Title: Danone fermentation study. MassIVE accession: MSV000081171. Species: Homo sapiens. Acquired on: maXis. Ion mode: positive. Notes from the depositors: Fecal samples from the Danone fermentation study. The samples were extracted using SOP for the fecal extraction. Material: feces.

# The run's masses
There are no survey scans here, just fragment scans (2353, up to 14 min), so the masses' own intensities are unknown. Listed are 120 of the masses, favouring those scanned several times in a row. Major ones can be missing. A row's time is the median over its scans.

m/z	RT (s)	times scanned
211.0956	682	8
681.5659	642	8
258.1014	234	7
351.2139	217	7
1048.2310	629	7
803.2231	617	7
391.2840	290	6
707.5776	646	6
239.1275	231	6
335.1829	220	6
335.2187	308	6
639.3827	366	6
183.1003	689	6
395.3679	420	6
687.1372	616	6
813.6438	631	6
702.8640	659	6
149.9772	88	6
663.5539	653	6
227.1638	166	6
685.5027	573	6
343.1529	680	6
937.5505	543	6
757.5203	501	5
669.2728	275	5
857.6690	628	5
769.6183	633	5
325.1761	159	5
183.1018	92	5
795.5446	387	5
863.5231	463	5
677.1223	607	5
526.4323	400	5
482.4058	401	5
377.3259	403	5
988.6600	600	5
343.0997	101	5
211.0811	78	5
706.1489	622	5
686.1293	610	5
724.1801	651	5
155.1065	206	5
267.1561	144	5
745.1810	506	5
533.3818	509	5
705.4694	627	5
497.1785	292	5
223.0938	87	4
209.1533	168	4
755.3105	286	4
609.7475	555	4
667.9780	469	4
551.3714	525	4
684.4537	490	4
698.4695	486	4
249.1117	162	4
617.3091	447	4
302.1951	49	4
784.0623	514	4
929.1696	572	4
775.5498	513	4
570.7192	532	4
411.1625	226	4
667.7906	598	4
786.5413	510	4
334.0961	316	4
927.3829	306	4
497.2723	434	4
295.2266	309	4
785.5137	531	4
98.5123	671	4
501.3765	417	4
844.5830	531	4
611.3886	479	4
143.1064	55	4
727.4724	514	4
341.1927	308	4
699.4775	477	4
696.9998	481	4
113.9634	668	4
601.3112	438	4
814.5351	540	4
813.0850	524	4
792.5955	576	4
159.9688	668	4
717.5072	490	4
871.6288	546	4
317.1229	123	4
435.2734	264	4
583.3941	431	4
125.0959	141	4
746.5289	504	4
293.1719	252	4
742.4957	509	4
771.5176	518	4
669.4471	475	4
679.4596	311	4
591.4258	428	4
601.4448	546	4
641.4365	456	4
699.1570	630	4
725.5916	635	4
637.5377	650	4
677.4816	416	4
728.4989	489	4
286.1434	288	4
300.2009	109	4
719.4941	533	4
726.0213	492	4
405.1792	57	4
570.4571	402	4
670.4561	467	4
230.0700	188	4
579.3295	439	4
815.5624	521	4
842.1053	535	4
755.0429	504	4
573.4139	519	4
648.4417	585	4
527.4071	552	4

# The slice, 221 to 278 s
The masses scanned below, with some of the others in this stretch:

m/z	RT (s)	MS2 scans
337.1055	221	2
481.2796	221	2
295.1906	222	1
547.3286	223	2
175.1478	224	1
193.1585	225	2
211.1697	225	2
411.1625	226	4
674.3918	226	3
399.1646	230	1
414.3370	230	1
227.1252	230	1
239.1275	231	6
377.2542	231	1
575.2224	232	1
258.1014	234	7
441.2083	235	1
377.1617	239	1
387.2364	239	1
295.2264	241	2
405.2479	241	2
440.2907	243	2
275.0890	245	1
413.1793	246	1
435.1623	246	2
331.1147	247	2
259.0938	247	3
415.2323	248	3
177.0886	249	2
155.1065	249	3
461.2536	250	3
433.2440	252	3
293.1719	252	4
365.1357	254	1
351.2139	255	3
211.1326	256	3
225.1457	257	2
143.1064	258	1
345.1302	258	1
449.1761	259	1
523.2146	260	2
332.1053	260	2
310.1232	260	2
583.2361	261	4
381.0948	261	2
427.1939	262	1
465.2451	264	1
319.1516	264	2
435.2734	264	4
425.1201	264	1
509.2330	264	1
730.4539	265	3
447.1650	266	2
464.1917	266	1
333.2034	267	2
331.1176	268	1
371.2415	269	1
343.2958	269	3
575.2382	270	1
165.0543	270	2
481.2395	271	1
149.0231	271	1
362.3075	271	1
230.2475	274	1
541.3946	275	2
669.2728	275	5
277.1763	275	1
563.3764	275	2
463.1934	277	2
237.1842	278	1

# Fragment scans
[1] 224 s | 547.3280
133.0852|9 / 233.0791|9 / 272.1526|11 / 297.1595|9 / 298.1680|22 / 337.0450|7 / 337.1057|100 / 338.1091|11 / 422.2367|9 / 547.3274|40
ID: Ion formula probably C32H43N4O4+. This scan alone may not settle the call. Confidence 0.60.
Fragment ions:
  272.1526 C16H20N2O2+•
  297.1595 C18H21N2O2+
  298.1680 C18H22N2O2+•
  337.1057 C18H15N3O4+•
  547.3274 C32H43N4O4+ precursor

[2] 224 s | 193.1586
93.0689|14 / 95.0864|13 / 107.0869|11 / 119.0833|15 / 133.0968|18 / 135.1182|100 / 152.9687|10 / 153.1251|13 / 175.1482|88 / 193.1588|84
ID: Composition C13H21O+; not identified further. This scan alone may not settle the call.

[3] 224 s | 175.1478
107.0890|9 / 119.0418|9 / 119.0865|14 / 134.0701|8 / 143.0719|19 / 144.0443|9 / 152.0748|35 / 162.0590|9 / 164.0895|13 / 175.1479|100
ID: Composition C13H19+; not identified further. This ion alone may not settle the call.

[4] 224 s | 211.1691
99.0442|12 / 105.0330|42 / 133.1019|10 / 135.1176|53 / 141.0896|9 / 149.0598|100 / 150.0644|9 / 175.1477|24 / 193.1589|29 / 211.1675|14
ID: Composition C13H23O2+; not identified further. This scan alone may not settle the call.

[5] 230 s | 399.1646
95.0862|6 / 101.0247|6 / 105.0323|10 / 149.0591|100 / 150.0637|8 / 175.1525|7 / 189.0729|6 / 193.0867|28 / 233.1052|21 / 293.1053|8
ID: Ion formula probably C19H27O9+. This scan alone may not settle the call. Confidence 0.81.
Fragment ions:
  95.0862 C7H11+
  149.0591 C9H9O2+
  193.0867 C11H13O3+

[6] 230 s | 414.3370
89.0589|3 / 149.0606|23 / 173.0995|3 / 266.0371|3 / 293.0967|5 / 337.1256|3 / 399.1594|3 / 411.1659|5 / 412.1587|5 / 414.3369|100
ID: Ion formula probably C27H44NO2+. This scan alone may not settle the call.

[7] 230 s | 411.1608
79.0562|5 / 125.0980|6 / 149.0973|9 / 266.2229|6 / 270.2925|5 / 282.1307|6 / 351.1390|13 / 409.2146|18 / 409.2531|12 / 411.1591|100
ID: Neutral losses: C2H4O2 to 351.1390. No formula scored well. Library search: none.

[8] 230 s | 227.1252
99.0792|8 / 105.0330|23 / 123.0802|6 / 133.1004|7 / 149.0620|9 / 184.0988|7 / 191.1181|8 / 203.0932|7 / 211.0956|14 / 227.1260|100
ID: Ion formula probably C10H20NaO4+. This spectrum alone may not be enough to confirm it.

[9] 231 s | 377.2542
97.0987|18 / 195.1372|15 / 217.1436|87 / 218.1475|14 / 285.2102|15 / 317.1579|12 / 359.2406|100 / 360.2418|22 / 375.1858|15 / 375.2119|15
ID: Ion formula probably C19H37O7+. This scan alone may not settle the call. Confidence 0.81.
Fragment ions:
  195.1372 C12H19O2+
  217.1436 C11H21O4+ (loss of C8H16O3)
  359.2406 C19H35O6+ (loss of H2O)

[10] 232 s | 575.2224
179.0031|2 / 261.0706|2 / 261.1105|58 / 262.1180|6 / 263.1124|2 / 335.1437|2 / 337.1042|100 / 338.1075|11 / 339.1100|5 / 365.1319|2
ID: Ion formula probably C31H36NaO9+. Confidence 0.60.
Fragment ions:
  337.1042 C18H18NaO5+

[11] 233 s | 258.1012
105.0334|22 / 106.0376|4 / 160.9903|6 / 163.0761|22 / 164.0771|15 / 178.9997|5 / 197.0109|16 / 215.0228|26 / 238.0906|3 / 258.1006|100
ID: Likely calcium adduct ion: CaC10H20NO4+. Confidence 0.52.

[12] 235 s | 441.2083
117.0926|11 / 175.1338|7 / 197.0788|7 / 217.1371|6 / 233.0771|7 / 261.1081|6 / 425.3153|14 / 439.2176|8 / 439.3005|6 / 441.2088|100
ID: Ion formula probably C20H34NaO9+. This ion alone may not settle the call.

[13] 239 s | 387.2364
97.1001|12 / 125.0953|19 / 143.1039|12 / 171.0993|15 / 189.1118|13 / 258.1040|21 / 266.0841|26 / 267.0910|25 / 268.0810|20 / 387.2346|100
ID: Ion formula probably C20H35O7+. This scan alone may not settle the call.

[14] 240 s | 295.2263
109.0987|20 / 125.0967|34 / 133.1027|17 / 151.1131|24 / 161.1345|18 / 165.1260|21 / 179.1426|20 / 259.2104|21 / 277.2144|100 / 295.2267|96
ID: Composition C18H31O3+; not identified further.

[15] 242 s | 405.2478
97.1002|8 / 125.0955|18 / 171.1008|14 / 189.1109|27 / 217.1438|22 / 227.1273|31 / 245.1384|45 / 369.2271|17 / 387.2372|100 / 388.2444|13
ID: Ion formula probably C20H37O8+.
Fragment ions:
  97.1002 C7H13+
  125.0955 C8H13O+
  171.1008 C9H15O3+
  189.1109 C9H17O4+
  217.1438 C11H21O4+ (loss of C9H16O4)
  227.1273 C12H19O4+ (loss of C8H18O4)
  245.1384 C12H21O5+ (loss of C8H16O3)
  369.2271 C20H33O6+ (loss of 2 H2O)
  387.2372 C20H35O7+ (loss of H2O)

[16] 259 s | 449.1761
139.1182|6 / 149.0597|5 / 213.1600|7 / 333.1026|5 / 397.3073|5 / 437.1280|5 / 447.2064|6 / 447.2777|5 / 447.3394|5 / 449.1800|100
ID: Ion formula probably C21H30NaO9+. This scan alone may not settle the call.

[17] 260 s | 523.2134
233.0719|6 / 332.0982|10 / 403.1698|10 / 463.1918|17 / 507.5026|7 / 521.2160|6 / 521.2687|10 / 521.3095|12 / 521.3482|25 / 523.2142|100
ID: Ion formula probably C24H36NaO11+. This scan alone may not settle the call.

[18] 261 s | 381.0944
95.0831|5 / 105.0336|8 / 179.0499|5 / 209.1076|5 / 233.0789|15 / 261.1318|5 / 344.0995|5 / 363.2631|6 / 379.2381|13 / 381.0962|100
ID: Ion formula probably C19H18NaO7+.

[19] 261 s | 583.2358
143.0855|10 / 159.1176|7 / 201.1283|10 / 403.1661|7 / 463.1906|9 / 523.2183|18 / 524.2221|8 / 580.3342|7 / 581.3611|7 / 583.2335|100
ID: Ion formula probably C26H40NaO13+. This scan alone may not settle the call.

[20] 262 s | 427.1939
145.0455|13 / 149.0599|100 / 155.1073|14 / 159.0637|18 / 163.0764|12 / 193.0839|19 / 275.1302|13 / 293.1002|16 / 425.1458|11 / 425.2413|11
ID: Low-mass fragments fit 155.1073 C9H15O2+. No formula scored well. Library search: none.

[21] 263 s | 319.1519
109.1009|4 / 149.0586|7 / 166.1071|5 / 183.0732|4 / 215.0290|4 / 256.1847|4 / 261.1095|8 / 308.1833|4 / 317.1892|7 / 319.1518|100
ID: Ion formula probably C18H23O5+. This scan alone may not settle the call.

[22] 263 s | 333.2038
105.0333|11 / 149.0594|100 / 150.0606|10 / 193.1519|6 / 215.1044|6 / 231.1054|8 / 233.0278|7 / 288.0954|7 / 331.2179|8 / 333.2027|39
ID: Ion formula probably C18H30NaO4+. Confidence 0.59.
Fragment ions:
  105.0333 C7H5O+
  149.0594 C9H9O2+
  215.1044 C12H16NaO2+ (loss of C6H14O2)
  333.2027 C18H30NaO4+ precursor

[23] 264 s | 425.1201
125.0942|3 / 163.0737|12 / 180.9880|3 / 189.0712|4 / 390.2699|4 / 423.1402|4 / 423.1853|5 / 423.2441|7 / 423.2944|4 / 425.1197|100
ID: Ion formula probably C21H22NaO8+.

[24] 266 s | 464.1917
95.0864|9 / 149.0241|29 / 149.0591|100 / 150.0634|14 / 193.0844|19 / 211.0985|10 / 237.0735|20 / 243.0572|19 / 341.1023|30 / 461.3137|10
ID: Ion C23H30NO9+, likely [M+NH4]+ of C23H26O9; structure open. Confidence 0.89. Likely class: Benzene and substituted derivatives. This scan alone may not settle the call.
Fragment ions:
  95.0864 C7H11+
  149.0591 C9H9O2+

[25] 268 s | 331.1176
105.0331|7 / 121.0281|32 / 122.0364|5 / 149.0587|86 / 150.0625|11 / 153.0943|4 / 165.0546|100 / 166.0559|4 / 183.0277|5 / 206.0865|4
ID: Ion C18H19O6+, likely [M+H]+ of C18H18O6; structure open. This scan alone may not settle the call. Confidence 0.93.
Possible structures for C18H18O6 [M+H]+ (probability):
  O=C(OCCOCCOC(=O)c1ccc(O)cc1)c1ccccc1 (in silico) 15%
  O=C(OCCOCCOC(=O)c1ccccc1O)c1ccccc1 (in silico) 6%
  something else 79%
Fragment ions:
  105.0331 C7H5O+
  121.0281 C7H5O2+
  149.0587 C9H9O2+ (loss of C9H10O4)
  165.0546 C9H9O3+ (loss of C9H10O3)
  183.0277 C8H7O5+ (loss of C10H12O)

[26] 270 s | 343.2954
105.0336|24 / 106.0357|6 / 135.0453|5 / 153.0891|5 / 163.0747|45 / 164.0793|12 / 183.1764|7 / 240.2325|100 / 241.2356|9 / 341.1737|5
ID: Ion formula probably C19H39N2O3+. This scan alone may not settle the call. Confidence 0.87.
Fragment ions:
  105.0336 C7H5O+
  163.0747 C10H11O2+
  240.2325 C15H30NO+ (loss of C4H9NO2)

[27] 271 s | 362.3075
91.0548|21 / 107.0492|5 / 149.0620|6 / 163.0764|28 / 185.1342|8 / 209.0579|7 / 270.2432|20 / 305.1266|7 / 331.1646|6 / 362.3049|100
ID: Composition C23H40NO2+; not identified further. This scan alone may not settle the call.

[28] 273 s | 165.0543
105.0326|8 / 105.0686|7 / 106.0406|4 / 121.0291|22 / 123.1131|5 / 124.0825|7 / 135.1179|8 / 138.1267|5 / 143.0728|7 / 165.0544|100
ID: Ion formula probably C9H9O3+.

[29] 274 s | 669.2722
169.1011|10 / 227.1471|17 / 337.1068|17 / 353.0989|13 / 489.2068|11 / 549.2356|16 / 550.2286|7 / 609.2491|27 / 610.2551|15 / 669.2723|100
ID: Ion formula probably C30H46NaO15+. Confidence 0.69.
Fragment ions:
  169.1011 C13H13+
  337.1068 C20H17O5+
  489.2068 C24H34NaO9+ (loss of C6H12O6)
  609.2491 C28H42NaO13+ (loss of C2H4O2)
  669.2723 C30H46NaO15+ precursor

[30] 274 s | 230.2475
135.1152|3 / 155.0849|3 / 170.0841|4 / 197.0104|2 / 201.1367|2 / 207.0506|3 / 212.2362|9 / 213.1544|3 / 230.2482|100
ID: Ion formula probably C14H32NO+.

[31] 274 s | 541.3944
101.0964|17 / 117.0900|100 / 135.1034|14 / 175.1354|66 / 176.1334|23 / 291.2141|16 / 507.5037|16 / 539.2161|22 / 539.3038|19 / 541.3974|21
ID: [M+H]+ of C27H56O10, probably PPG (9), CC(O)COC(C)COC(C)COC(C)COC(C)COC(C)COC(C)COC(C)COC(C)CO. Some main peaks are unassigned, so the spectrum may be mixed.

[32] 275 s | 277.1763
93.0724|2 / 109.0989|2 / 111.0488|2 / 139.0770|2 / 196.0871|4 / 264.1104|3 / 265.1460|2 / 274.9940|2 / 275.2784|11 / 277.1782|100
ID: Ion formula probably C15H26NaO3+. This scan alone may not settle the call.

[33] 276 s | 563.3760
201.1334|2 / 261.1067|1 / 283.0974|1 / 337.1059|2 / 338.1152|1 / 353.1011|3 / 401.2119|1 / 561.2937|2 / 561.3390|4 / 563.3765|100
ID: Comes out with scan 31, and the two masses fit one molecule, C27H56O10, as [M+H]+ there and [M+Na]+ here. That would make the ion C27H56NaO10+.

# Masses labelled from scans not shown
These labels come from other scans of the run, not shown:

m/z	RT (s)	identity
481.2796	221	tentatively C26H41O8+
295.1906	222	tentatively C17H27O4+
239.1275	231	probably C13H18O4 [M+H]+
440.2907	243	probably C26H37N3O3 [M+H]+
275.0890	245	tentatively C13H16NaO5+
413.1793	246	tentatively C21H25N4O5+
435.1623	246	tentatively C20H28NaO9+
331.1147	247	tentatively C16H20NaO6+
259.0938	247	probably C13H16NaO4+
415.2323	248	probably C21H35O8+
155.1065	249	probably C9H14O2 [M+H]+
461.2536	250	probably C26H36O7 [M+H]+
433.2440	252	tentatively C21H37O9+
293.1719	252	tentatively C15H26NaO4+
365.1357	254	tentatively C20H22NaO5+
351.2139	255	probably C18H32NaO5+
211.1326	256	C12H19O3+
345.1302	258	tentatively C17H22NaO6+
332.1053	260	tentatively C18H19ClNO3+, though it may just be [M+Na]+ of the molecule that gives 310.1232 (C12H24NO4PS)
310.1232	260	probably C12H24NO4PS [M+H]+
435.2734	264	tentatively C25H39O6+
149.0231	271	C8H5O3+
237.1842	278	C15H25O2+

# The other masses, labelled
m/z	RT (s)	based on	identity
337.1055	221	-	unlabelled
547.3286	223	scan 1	tentatively C32H43N4O4+
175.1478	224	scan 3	probably C13H19+
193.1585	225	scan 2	probably C13H21O+
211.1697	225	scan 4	probably C13H23O2+
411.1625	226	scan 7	unlabelled
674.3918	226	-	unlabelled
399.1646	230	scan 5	tentatively C19H27O9+
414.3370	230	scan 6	tentatively C27H44NO2+
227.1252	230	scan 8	tentatively C10H20NaO4+
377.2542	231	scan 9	tentatively C19H37O7+
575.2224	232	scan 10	tentatively C31H36NaO9+
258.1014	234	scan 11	probably a calcium adduct ion
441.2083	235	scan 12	tentatively C20H34NaO9+
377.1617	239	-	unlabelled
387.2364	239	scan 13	tentatively C20H35O7+
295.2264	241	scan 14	probably C18H31O3+
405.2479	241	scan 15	tentatively C20H37O8+
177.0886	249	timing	probably [M+Na]+ of the molecule that gives 155.1065 (C9H14O2)
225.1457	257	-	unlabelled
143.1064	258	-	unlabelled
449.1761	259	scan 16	tentatively C21H30NaO9+
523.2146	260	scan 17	tentatively C24H36NaO11+
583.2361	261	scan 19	tentatively C26H40NaO13+
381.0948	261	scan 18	tentatively C19H18NaO7+
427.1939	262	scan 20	unlabelled
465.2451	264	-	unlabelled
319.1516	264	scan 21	tentatively C18H23O5+
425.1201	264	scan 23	tentatively C21H22NaO8+
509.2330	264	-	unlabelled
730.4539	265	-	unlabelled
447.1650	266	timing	probably [M+H]+ of the molecule that gives 464.1917 (C23H26O9)
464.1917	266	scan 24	probably C23H26O9 [M+NH4]+
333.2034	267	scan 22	tentatively C18H30NaO4+
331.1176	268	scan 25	probably C18H18O6 [M+H]+
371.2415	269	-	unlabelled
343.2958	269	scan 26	tentatively C19H39N2O3+
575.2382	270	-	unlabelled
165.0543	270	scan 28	tentatively C9H9O3+
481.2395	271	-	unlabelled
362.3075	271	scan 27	probably C23H40NO2+
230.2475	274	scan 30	tentatively C14H32NO+
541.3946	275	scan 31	likely PPG (9), C27H56O10 [M+H]+ (the spectrum may be mixed), usually a lab contaminant
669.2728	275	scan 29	tentatively C30H46NaO15+
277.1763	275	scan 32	tentatively C15H26NaO3+
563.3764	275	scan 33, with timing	probably [M+Na]+ of the molecule that gives 541.3946 (likely PPG (9)), usually a lab contaminant
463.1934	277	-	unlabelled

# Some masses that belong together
- At 249 s, 2 masses probably come from one molecule, C9H14O2: 155.1065 [M+H]+ and 177.0886 [M+Na]+.
- At 266 s, 2 masses probably come from one molecule, C23H26O9: 464.1917 [M+NH4]+ and 447.1650 [M+H]+.
- At 275 s, 2 masses probably come from one molecule, likely PPG (9) (C27H56O10), usually a lab contaminant: 541.3946 [M+H]+ and 563.3764 [M+Na]+.